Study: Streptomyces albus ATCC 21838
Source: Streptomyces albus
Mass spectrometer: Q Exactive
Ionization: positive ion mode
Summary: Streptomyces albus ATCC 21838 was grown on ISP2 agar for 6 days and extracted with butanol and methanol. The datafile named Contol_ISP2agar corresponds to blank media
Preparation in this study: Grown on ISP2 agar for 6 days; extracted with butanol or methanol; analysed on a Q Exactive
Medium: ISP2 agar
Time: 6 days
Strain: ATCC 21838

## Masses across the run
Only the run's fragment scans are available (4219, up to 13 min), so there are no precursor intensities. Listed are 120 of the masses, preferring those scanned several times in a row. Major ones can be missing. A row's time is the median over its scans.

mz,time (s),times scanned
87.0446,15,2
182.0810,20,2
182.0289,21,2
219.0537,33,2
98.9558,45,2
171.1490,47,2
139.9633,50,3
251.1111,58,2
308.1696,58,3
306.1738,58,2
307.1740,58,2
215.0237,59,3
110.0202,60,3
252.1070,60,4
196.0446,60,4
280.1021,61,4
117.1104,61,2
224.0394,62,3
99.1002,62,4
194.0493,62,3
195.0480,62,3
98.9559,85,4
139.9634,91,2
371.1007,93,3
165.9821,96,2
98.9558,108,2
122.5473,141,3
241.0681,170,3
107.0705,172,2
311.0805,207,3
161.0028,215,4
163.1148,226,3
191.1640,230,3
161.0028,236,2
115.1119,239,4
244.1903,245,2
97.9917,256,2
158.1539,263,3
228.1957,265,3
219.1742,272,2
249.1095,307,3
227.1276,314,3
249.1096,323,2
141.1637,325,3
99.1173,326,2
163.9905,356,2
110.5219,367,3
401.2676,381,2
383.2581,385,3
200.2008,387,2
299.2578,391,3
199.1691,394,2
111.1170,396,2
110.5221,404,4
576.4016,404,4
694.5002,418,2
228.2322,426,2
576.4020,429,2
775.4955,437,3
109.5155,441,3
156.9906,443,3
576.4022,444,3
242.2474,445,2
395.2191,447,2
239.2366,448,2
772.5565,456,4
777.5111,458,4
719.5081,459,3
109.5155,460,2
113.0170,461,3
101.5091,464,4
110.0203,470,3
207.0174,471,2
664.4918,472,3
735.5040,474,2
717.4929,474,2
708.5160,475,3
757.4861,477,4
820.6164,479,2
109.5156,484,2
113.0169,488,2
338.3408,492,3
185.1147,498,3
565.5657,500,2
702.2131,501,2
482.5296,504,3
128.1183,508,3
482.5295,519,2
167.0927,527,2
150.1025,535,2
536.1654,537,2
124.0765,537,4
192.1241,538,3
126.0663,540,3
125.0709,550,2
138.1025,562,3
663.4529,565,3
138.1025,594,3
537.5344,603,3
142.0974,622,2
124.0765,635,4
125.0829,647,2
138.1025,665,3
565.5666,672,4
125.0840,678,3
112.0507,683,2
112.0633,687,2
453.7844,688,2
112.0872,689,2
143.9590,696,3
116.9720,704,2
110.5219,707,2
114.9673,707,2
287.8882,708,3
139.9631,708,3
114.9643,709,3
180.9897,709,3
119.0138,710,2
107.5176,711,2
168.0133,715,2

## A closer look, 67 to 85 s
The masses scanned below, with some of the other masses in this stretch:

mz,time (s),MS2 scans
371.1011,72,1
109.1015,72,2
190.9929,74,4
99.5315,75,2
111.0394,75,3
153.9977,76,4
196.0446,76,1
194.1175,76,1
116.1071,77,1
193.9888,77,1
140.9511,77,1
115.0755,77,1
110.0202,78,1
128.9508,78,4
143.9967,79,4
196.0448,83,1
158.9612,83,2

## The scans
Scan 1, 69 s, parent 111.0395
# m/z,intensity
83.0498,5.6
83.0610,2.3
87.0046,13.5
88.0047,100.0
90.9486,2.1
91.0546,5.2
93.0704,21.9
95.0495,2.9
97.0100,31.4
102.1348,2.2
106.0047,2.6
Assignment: No confident match or formula.

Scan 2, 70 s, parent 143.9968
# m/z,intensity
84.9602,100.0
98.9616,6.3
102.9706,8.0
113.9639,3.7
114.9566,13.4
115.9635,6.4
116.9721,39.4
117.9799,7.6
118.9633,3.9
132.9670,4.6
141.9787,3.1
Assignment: Likely inorganic or metal-containing ion.

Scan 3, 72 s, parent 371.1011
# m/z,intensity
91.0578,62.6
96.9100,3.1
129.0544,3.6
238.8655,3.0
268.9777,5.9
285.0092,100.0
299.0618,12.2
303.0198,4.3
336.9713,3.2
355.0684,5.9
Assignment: Likely siloxane background ion.

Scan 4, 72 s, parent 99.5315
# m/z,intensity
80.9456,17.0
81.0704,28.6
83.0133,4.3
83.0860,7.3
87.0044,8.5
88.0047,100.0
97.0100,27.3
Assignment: No confident match or formula.

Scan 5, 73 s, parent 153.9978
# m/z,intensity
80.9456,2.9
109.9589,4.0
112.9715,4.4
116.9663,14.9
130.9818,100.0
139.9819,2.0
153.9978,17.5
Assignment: Likely inorganic or metal-containing ion.

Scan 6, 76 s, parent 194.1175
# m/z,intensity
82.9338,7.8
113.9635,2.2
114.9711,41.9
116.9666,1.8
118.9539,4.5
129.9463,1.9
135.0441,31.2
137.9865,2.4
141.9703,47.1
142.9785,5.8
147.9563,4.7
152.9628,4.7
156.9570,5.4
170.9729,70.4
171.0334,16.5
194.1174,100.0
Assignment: Tentative composition C11H16NO2+. Much of the strong signal is not assigned to this ion.

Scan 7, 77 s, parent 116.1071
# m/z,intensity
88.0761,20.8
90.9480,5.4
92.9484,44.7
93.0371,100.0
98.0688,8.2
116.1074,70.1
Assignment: Losses from the precursor: C2H4 to 88.0761. Small ions: 88.0761 C4H10NO+.

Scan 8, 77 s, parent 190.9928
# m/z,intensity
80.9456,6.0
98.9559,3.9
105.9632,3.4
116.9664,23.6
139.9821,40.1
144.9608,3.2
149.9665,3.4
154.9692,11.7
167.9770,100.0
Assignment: Likely inorganic or metal-containing ion.

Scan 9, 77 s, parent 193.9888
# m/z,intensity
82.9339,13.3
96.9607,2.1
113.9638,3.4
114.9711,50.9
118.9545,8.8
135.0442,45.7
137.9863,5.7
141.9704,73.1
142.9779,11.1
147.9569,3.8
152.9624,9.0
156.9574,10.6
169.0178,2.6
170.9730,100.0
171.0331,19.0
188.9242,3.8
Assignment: Likely inorganic or metal-containing ion.

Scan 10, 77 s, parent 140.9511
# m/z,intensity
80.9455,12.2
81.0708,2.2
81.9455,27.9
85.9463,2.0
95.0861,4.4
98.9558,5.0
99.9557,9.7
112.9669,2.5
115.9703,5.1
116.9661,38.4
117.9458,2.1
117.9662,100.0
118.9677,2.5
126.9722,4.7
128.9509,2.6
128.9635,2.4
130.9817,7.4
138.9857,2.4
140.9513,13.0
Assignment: Likely inorganic or metal-containing ion.

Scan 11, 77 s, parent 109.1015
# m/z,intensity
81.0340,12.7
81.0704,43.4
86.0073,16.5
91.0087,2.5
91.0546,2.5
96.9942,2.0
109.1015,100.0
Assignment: The ion is C8H13+.

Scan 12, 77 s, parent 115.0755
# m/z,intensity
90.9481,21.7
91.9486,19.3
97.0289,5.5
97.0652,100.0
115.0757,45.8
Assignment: C6H11O2+; most likely C6H10O2 as [M+H]+. No structure assigned.
Structure candidates for C6H10O2 [M+H]+, most likely first:
  2-Hexenoic acid, CCCC=CC(=O)O 13%
  Hexane-2,5-dione, CC(=O)CCC(C)=O 7%
  4-Methyl-2-pentenoic acid, CC(C)C=CC(=O)O 4%
  5-Hexanolide, CC1CCCC(=O)O1 4%
  Cyclopentanecarboxylic acid, O=C(O)C1CCCC1 3%
  not listed 69%

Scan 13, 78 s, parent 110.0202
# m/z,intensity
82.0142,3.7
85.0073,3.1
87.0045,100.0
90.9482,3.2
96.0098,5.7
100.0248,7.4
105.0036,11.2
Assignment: Likely inorganic or metal-containing ion.

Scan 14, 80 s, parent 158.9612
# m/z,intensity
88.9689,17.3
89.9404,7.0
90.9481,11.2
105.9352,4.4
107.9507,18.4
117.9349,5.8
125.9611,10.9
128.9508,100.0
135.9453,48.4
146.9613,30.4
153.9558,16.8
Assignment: Likely inorganic or metal-containing ion.

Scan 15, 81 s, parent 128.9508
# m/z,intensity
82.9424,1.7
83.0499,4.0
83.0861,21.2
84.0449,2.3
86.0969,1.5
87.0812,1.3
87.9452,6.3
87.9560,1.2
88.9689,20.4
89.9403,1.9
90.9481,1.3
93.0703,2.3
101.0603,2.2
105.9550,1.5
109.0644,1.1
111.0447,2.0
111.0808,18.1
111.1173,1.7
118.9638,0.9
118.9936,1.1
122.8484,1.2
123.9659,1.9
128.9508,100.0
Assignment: Unassigned.

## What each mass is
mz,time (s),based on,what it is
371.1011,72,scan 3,probably a siloxane background ion
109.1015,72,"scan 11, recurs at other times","C8H13+ (perhaps background, or a peak's tail)"
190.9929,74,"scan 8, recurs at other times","probably an inorganic or metal-containing ion (perhaps background, or a peak's tail)"
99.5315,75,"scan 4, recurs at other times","no label (perhaps background, or a peak's tail)"
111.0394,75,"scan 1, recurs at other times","no label (perhaps background, or a peak's tail)"
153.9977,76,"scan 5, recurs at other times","probably an inorganic or metal-containing ion (perhaps background, or a peak's tail)"
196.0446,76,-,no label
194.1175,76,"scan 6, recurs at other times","tentatively C11H16NO2+ (the spectrum may be mixed) (perhaps background, or a peak's tail)"
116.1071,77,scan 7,no label
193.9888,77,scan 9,probably an inorganic or metal-containing ion
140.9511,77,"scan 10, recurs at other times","probably an inorganic or metal-containing ion (perhaps background, or a peak's tail)"
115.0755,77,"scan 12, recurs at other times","probably C6H10O2 [M+H]+ (perhaps background, or a peak's tail)"
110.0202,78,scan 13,probably an inorganic or metal-containing ion
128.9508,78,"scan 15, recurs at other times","no label (perhaps background, or a peak's tail)"
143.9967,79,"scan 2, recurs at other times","probably an inorganic or metal-containing ion (perhaps background, or a peak's tail)"
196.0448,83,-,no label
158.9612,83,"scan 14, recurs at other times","probably an inorganic or metal-containing ion (perhaps background, or a peak's tail)"